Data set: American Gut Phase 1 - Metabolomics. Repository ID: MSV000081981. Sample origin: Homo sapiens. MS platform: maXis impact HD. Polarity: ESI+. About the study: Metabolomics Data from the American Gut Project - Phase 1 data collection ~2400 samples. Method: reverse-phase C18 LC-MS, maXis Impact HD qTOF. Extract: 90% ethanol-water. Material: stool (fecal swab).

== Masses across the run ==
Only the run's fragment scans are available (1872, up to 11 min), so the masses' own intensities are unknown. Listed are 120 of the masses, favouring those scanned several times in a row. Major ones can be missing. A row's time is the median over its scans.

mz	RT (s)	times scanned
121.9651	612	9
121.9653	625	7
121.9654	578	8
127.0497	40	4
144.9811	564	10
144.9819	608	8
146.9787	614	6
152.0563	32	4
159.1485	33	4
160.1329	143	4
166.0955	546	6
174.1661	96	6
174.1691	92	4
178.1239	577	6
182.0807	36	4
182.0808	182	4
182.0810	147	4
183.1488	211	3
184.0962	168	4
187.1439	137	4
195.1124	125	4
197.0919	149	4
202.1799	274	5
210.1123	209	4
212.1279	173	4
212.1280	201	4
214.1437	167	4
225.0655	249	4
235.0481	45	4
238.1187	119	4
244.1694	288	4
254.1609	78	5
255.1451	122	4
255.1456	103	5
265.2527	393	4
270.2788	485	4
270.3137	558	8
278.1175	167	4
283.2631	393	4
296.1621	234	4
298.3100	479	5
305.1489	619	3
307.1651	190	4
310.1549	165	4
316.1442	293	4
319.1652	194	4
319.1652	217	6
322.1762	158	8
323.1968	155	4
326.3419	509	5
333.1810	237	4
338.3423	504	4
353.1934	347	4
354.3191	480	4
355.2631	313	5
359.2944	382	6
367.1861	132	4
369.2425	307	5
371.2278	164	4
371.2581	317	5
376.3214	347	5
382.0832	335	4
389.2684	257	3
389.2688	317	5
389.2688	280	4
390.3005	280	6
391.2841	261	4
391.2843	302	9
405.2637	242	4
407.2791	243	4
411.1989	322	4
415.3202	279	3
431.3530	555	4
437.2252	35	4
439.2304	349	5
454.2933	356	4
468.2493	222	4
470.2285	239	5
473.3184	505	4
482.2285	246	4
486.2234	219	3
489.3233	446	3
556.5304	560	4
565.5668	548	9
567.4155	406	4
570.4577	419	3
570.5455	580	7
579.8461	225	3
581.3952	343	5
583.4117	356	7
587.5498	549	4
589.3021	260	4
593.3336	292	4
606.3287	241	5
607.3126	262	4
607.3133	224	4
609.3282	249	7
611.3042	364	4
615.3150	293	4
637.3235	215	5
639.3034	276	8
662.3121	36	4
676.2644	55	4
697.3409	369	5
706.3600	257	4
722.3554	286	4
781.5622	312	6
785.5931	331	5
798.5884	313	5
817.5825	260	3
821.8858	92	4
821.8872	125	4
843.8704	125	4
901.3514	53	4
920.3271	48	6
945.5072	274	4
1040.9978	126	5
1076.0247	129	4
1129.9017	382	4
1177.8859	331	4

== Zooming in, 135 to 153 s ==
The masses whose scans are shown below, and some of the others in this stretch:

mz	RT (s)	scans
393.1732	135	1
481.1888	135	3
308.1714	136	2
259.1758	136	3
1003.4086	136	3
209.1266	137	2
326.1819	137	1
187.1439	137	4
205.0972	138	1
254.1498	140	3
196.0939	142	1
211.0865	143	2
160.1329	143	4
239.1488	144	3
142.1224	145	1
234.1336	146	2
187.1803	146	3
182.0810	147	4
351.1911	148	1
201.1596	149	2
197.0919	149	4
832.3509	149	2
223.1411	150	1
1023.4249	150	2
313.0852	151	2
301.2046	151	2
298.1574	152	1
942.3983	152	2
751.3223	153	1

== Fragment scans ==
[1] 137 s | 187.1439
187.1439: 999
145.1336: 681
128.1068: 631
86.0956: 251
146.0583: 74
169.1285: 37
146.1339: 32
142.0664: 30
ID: Ion C9H19N2O2+, likely [M+H]+ of C9H18N2O2; structure open. This scan alone may not settle the call. Estimated probability 0.90.
Chance of each structure for C9H18N2O2 [M+H]+: N-(4-acetamidobutyl)propanamide, CCC(=O)NCCCCNC(C)=O (in silico), p=0.14 | other, p=0.86
Annotated peaks: 187.1439 C9H19N2O2+ precursor | 145.1336 C7H17N2O+ (loss of C2H2O) | 128.1068 C7H14NO+ (loss of C2H5NO) | 86.0956 C5H12N+

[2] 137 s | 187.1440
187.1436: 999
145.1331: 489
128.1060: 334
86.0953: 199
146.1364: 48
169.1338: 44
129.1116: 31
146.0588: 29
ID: Ion C9H19N2O2+, likely [M+H]+ of C9H18N2O2; structure open. This scan alone may not settle the call. Estimated probability 0.90.
Chance of each structure for C9H18N2O2 [M+H]+: N-(4-acetamidobutyl)propanamide, CCC(=O)NCCCCNC(C)=O (in silico), p=0.14 | other, p=0.86
Annotated peaks: 187.1436 C9H19N2O2+ precursor | 169.1338 C9H17N2O+ (loss of H2O) | 145.1331 C7H17N2O+ (loss of C2H2O) | 128.1060 C7H14NO+ (loss of C2H5NO) | 86.0953 C5H12N+

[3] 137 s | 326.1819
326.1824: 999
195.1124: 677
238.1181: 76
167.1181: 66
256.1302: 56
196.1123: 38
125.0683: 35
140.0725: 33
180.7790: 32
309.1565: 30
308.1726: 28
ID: Ion C14H24N5O4+, likely [M+H]+ of C14H23N5O4; structure open. Estimated probability 0.71.
Chance of each structure for C14H23N5O4 [M+H]+: NC(=O)CC(NC(=O)C1CCCN1C(=O)C1CCCN1)C(N)=O, p=0.10 | NCCCC1NC(=O)C2CCCN2C(=O)CNC(=O)CNC1=O (in silico), p=0.04 | other, p=0.86
Annotated peaks: 326.1824 C14H24N5O4+ precursor | 309.1565 C14H21N4O4+ (loss of NH3) | 238.1181 C11H16N3O3+ (loss of C3H8N2O) | 195.1124 C10H15N2O2+ | 167.1181 C9H15N2O+

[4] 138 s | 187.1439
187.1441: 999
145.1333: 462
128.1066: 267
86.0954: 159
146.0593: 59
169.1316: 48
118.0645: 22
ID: Ion C9H19N2O2+, likely [M+H]+ of C9H18N2O2; structure open. This scan alone may not settle the call. Estimated probability 0.90.
Chance of each structure for C9H18N2O2 [M+H]+: N-(4-acetamidobutyl)propanamide, CCC(=O)NCCCCNC(C)=O (in silico), p=0.14 | other, p=0.86
Annotated peaks: 187.1441 C9H19N2O2+ precursor | 145.1333 C7H17N2O+ (loss of C2H2O) | 128.1066 C7H14NO+ (loss of C2H5NO) | 86.0954 C5H12N+

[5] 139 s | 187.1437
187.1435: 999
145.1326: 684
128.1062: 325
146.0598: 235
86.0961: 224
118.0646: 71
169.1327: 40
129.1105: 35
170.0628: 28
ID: Ion C9H19N2O2+, likely [M+H]+ of C9H18N2O2; structure open. This scan alone may not settle the call. Estimated probability 0.90.
Chance of each structure for C9H18N2O2 [M+H]+: N-(4-acetamidobutyl)propanamide, CCC(=O)NCCCCNC(C)=O (in silico), p=0.14 | other, p=0.86
Annotated peaks: 187.1435 C9H19N2O2+ precursor | 169.1327 C9H17N2O+ (loss of H2O) | 145.1326 C7H17N2O+ (loss of C2H2O) | 128.1062 C7H14NO+ (loss of C2H5NO) | 86.0961 C5H12N+

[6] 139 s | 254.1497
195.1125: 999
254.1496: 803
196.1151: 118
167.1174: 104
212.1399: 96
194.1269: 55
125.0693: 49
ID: Ion C12H20N3O3+, likely [M+H]+ of C12H19N3O3; structure open. Estimated probability 0.98. Class: Carboxylic acids and derivatives.
Chance of each structure for C12H19N3O3 [M+H]+: CC(=O)NCCCC1NC(=O)C2CCCN2C1=O (in silico), p=0.22 | other, p=0.78
Annotated peaks: 254.1496 C12H20N3O3+ precursor | 195.1125 C10H15N2O2+ (loss of C2H5NO) | 167.1174 C9H15N2O+ (loss of C3H5NO2)

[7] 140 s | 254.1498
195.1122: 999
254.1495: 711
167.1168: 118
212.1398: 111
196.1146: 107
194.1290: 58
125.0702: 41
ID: Ion C12H20N3O3+, likely [M+H]+ of C12H19N3O3; structure open. Estimated probability 0.98. Class: Carboxylic acids and derivatives.
Chance of each structure for C12H19N3O3 [M+H]+: CC(=O)NCCCC1NC(=O)C2CCCN2C1=O (in silico), p=0.22 | other, p=0.78
Annotated peaks: 254.1495 C12H20N3O3+ precursor | 212.1398 C10H18N3O2+ (loss of C2H2O) | 195.1122 C10H15N2O2+ (loss of C2H5NO) | 194.1290 C10H16N3O+ (loss of C2H4O2) | 167.1168 C9H15N2O+ (loss of C3H5NO2) | 125.0702 C6H9N2O+

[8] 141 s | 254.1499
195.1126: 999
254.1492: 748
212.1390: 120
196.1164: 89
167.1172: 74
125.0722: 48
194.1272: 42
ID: Ion C12H20N3O3+, likely [M+H]+ of C12H19N3O3; structure open. Estimated probability 0.96. Class: Carboxylic acids and derivatives.
Chance of each structure for C12H19N3O3 [M+H]+: CC(=O)NCCCC1NC(=O)C2CCCN2C1=O (in silico), p=0.22 | other, p=0.78
Annotated peaks: 254.1492 C12H20N3O3+ precursor | 212.1390 C10H18N3O2+ (loss of C2H2O) | 195.1126 C10H15N2O2+ (loss of C2H5NO) | 167.1172 C9H15N2O+ (loss of C3H5NO2)

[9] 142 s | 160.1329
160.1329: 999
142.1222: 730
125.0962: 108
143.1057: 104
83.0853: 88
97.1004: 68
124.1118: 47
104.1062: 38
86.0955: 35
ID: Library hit: Pregabalin; C8H17NO2; [M+H]+; CC(C)CC(CN)CC(=O)O.
Annotated peaks: 160.1329 C8H18NO2+ precursor | 143.1057 C8H15O2+ (loss of NH3) | 142.1222 C8H16NO+ (loss of H2O) | 125.0962 C8H13O+ (loss of H2O + NH3) | 124.1118 C8H14N+ (loss of 2 H2O) | 97.1004 C7H13+ (loss of CH5NO2) | 83.0853 C6H11+ (loss of C2H7NO2)

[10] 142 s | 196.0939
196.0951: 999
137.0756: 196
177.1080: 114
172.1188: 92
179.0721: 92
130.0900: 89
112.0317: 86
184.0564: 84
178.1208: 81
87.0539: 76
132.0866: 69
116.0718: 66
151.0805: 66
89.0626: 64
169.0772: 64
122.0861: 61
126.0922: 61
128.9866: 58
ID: Ion formula C8H15NNaO3+; adduct and structure open. Another ion of the same compound would help confirm this.

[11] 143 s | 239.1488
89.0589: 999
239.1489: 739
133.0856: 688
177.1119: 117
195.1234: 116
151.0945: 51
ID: [M+H]+ of C10H22O6, probably pentaethylene glycol, OCCOCCOCCOCCOCCO. Estimated probability 0.86. Class: Organooxygen compounds. This scan alone may not settle the call.
Chance of each structure for C10H22O6 [M+H]+: pentaethylene glycol, OCCOCCOCCOCCOCCO, p=0.86 | other, p=0.14
Annotated peaks: 239.1489 C10H23O6+ precursor | 177.1119 C8H17O4+ (*CCOCCOCCOCCO) | 133.0856 C6H13O3+ (*CCOCCOCCO) | 89.0589 C4H9O2+ (*CCOCCO)

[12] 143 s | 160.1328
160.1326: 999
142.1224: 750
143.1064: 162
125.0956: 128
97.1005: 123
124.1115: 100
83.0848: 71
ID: Putatively Pregabalin (C8H17NO2, [M+H]+): CC(C)CC(CN)CC(=O)O. Class: Organic acids and derivatives / Carboxylic acids and derivatives.
Annotated peaks: 160.1326 C8H18NO2+ precursor | 143.1064 C8H15O2+ (loss of NH3) | 142.1224 C8H16NO+ (loss of H2O) | 125.0956 C8H13O+ (loss of H2O + NH3) | 124.1115 C8H14N+ (loss of 2 H2O) | 97.1005 C7H13+ (loss of CH5NO2) | 83.0848 C6H11+ (loss of C2H7NO2)

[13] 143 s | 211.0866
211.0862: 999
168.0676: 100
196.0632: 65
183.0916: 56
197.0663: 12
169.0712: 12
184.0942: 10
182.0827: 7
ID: Putatively Pyocyanin (C13H10N2O, [M+H]+): c1ccc2c(c1)nc1c(=O)cccc-1n2C.
Annotated peaks: 211.0862 C13H11N2O+ precursor | 196.0632 C12H8N2O+• | 183.0916 C12H11N2+ (loss of CO) | 168.0676 C11H8N2+•

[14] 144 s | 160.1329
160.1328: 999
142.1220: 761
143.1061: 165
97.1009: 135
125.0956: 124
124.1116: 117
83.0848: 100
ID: C8H17NO2, seen as [M+H]+. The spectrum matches Pregabalin, CC(C)CC(CN)CC(=O)O (MSI level 2).
Annotated peaks: 160.1328 C8H18NO2+ precursor | 143.1061 C8H15O2+ (loss of NH3) | 142.1220 C8H16NO+ (loss of H2O) | 125.0956 C8H13O+ (loss of H2O + NH3) | 124.1116 C8H14N+ (loss of 2 H2O) | 97.1009 C7H13+ (loss of CH5NO2) | 83.0848 C6H11+ (loss of C2H7NO2)

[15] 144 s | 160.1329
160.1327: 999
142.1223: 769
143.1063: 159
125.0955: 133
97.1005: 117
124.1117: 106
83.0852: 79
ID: Level 2: Pregabalin | C8H17NO2 | [M+H]+ | CC(C)CC(CN)CC(=O)O. Class: Organic acids and derivatives > Carboxylic acids and derivatives.
Annotated peaks: 160.1327 C8H18NO2+ precursor | 143.1063 C8H15O2+ (loss of NH3) | 142.1223 C8H16NO+ (loss of H2O) | 125.0955 C8H13O+ (loss of H2O + NH3) | 124.1117 C8H14N+ (loss of 2 H2O) | 97.1005 C7H13+ (loss of CH5NO2) | 83.0852 C6H11+ (loss of C2H7NO2)

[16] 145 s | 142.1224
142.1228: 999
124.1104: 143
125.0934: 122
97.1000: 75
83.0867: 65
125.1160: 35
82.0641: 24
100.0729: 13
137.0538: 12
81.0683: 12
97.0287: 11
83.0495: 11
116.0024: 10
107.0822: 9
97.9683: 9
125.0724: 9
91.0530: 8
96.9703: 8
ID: Appears at about the same time as scan 9, and the two masses fit one molecule, C8H17NO2, as [M+H]+ there and [M+H-H2O]+ here. So this ion is probably C8H16NO+.

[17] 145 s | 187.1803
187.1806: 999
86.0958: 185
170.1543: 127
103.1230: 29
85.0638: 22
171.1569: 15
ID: Ion C10H23N2O+, likely [M+H]+ of C10H22N2O; structure open. Estimated probability 0.99.
Chance of each structure for C10H22N2O [M+H]+: C5:0 Cadaverine, CCCCC(=O)NCCCCCN (in silico), p=0.06 | N-(5-aminopentyl)-3-methylbutanamide, CC(C)CC(=O)NCCCCCN (in silico), p=0.05 | other, p=0.89
Annotated peaks: 187.1806 C10H23N2O+ precursor | 170.1543 C10H20NO+ (loss of NH3) | 103.1230 C5H15N2+ (loss of C5H8O) | 86.0958 C5H12N+ | 85.0638 C5H9O+

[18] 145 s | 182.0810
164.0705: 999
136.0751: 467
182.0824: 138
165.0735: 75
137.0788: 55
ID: Ion C9H12NO3+, likely [M+H]+ of C9H11NO3; structure open. Estimated probability 0.99.
Annotated peaks: 182.0824 C9H12NO3+ precursor | 164.0705 C9H10NO2+ (loss of H2O) | 136.0751 C8H10NO+ (loss of CH2O2)

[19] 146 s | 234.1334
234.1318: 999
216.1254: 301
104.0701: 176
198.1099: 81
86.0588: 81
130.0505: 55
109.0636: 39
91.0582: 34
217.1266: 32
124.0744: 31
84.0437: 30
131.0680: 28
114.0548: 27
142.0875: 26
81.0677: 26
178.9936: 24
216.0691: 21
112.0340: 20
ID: Ion formula C10H20NO5+; adduct and structure open. This scan alone may not settle the call.

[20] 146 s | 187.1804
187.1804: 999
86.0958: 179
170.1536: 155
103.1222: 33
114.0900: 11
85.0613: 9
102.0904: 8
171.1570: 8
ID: Ion C10H23N2O+, likely [M+H]+ of C10H22N2O; structure open. Estimated probability 0.99.
Chance of each structure for C10H22N2O [M+H]+: C5:0 Cadaverine, CCCCC(=O)NCCCCCN (in silico), p=0.06 | N-(5-aminopentyl)-3-methylbutanamide, CC(C)CC(=O)NCCCCCN (in silico), p=0.05 | other, p=0.89
Annotated peaks: 187.1804 C10H23N2O+ precursor | 170.1536 C10H20NO+ (loss of NH3) | 103.1222 C5H15N2+ (loss of C5H8O) | 102.0904 C5H12NO+ (loss of C5H11N) | 86.0958 C5H12N+

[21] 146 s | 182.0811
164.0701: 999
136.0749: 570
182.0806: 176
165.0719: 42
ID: Ion formula C9H12NO3+; adduct and structure open. Estimated probability 1.00.
Annotated peaks: 182.0806 C9H12NO3+ precursor | 164.0701 C9H10NO2+ (loss of H2O) | 136.0749 C8H10NO+ (loss of CH2O2)

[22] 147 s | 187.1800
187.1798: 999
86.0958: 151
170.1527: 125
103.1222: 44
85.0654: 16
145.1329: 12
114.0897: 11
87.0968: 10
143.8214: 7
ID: Ion C10H23N2O+, likely [M+H]+ of C10H22N2O; structure open. Estimated probability 0.98.
Chance of each structure for C10H22N2O [M+H]+: C5:0 Cadaverine, CCCCC(=O)NCCCCCN (in silico), p=0.06 | N-(5-aminopentyl)-3-methylbutanamide, CC(C)CC(=O)NCCCCCN (in silico), p=0.05 | other, p=0.89
Annotated peaks: 187.1798 C10H23N2O+ precursor | 170.1527 C10H20NO+ (loss of NH3) | 145.1329 C7H17N2O+ (loss of C3H6) | 103.1222 C5H15N2+ (loss of C5H8O) | 86.0958 C5H12N+ | 85.0654 C5H9O+

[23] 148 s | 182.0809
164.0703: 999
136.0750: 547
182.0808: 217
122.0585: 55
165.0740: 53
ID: Ion formula C9H12NO3+; adduct and structure open. Estimated probability 1.00.
Annotated peaks: 182.0808 C9H12NO3+ precursor | 164.0703 C9H10NO2+ (loss of H2O) | 136.0750 C8H10NO+ (loss of CH2O2)

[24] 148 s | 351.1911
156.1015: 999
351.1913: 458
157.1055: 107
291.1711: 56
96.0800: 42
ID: Ion formula probably C18H27N2O5+. Estimated probability 0.51.
Annotated peaks: 291.1711 C16H23N2O3+ (loss of C2H4O2) | 156.1015 C8H14NO2+ | 96.0800 C6H10N+

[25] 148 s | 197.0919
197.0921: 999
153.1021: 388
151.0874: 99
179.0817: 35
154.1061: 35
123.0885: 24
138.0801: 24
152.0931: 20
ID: Ion formula C9H13N2O3+; adduct and structure open. Another ion of the same compound would help confirm this. Estimated probability 0.96.
Annotated peaks: 197.0921 C9H13N2O3+ precursor | 179.0817 C9H11N2O2+ (loss of H2O) | 153.1021 C8H13N2O+ (loss of CO2)

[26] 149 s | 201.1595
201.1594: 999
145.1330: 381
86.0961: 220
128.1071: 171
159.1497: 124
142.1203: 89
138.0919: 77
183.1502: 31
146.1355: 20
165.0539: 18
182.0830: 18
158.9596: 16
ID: Ion C10H21N2O2+, likely [M+H]+ of C10H20N2O2; structure open. This scan alone may not settle the call. Estimated probability 0.83.
Annotated peaks: 201.1594 C10H21N2O2+ precursor | 159.1497 C8H19N2O+ (loss of C2H2O) | 145.1330 C7H17N2O+ (loss of C3H4O) | 138.0919 C8H12NO+ | 128.1071 C7H14NO+ (loss of C3H7NO) | 86.0961 C5H12N+

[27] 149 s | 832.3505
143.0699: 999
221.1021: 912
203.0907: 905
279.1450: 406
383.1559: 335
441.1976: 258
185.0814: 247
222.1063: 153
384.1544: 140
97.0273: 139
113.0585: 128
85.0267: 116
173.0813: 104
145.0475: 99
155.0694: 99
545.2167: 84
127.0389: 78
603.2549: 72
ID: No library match. No confident formula. Small ions: 143.0699 C7H11O3+, 127.0389 C6H7O3+.

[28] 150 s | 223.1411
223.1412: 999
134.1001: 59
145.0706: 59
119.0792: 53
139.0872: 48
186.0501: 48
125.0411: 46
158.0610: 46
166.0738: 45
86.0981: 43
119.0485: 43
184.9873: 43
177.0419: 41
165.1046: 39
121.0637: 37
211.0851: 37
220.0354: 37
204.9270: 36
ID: Comes out with scan 26, and the two masses fit one molecule, C10H20N2O2, as [M+H]+ there and [M+Na]+ here. That would make the ion C10H20N2NaO2+.

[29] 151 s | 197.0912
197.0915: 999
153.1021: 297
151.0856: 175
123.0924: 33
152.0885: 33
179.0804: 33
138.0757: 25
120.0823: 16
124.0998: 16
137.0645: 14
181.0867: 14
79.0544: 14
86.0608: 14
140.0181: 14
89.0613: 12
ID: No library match. Formula candidates: C9H13N2O3+, score 0.85. If right, neutral C9H12N2O3, [M+H]+. Under C9H13N2O3+: assigned ions: 179.0804 C9H11N2O2+, 153.1021 C8H13N2O+, 151.0856 C8H11N2O+, 123.0924 C7H11N2+, 86.0608 C4H8NO+, 79.0544 C6H7+. Neutral losses: H2O to 179.0804, CO2 to 153.1021, CH2O2 to 151.0856.

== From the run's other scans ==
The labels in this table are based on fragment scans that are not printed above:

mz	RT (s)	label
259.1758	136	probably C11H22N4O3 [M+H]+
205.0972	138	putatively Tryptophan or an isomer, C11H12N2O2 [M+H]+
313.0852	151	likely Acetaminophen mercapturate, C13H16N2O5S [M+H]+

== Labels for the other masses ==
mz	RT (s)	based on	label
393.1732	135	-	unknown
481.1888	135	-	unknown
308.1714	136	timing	probably [M+H-H2O]+ of the molecule that gives 326.1819 (C14H23N5O4)
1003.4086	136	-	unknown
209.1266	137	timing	probably [M+Na]+ of the molecule that gives 187.1439 (C9H18N2O2)
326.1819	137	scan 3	probably C14H23N5O4 [M+H]+
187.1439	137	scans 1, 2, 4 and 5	probably C9H18N2O2 [M+H]+
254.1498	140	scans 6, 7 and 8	probably C12H19N3O3 [M+H]+
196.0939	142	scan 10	probably C8H15NNaO3+
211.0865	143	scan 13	putatively Pyocyanin, C13H10N2O [M+H]+
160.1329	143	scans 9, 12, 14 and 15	putatively Pregabalin, C8H17NO2 [M+H]+
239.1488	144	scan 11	likely pentaethylene glycol, C10H22O6 [M+H]+, usually a lab contaminant
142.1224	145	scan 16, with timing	probably [M+H-H2O]+ of the molecule that gives 160.1329 (putatively Pregabalin)
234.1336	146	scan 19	probably C10H20NO5+
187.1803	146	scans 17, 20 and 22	probably C10H22N2O [M+H]+
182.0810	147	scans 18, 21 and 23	probably C9H11NO3 [M+H]+
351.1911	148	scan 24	tentatively C18H27N2O5+
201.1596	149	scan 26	probably C10H20N2O2 [M+H]+
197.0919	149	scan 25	probably C9H13N2O3+
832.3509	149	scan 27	unknown
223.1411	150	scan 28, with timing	probably [M+Na]+ of the molecule that gives 201.1596 (C10H20N2O2)
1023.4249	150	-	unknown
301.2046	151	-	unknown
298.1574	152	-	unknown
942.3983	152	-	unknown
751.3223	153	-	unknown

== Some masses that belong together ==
- At 137 s, 2 masses probably come from one molecule, C14H23N5O4: 326.1819 [M+H]+ and 308.1714 [M+H-H2O]+.
- At 137 s, 2 masses probably come from one molecule, C9H18N2O2: 187.1439 [M+H]+ and 209.1266 [M+Na]+.
- At 143 s, 2 masses probably come from one molecule, putatively Pregabalin (C8H17NO2): 160.1329 [M+H]+ and 142.1224 [M+H-H2O]+.
- At 149 s, 2 masses probably come from one molecule, C10H20N2O2: 201.1596 [M+H]+ and 223.1411 [M+Na]+.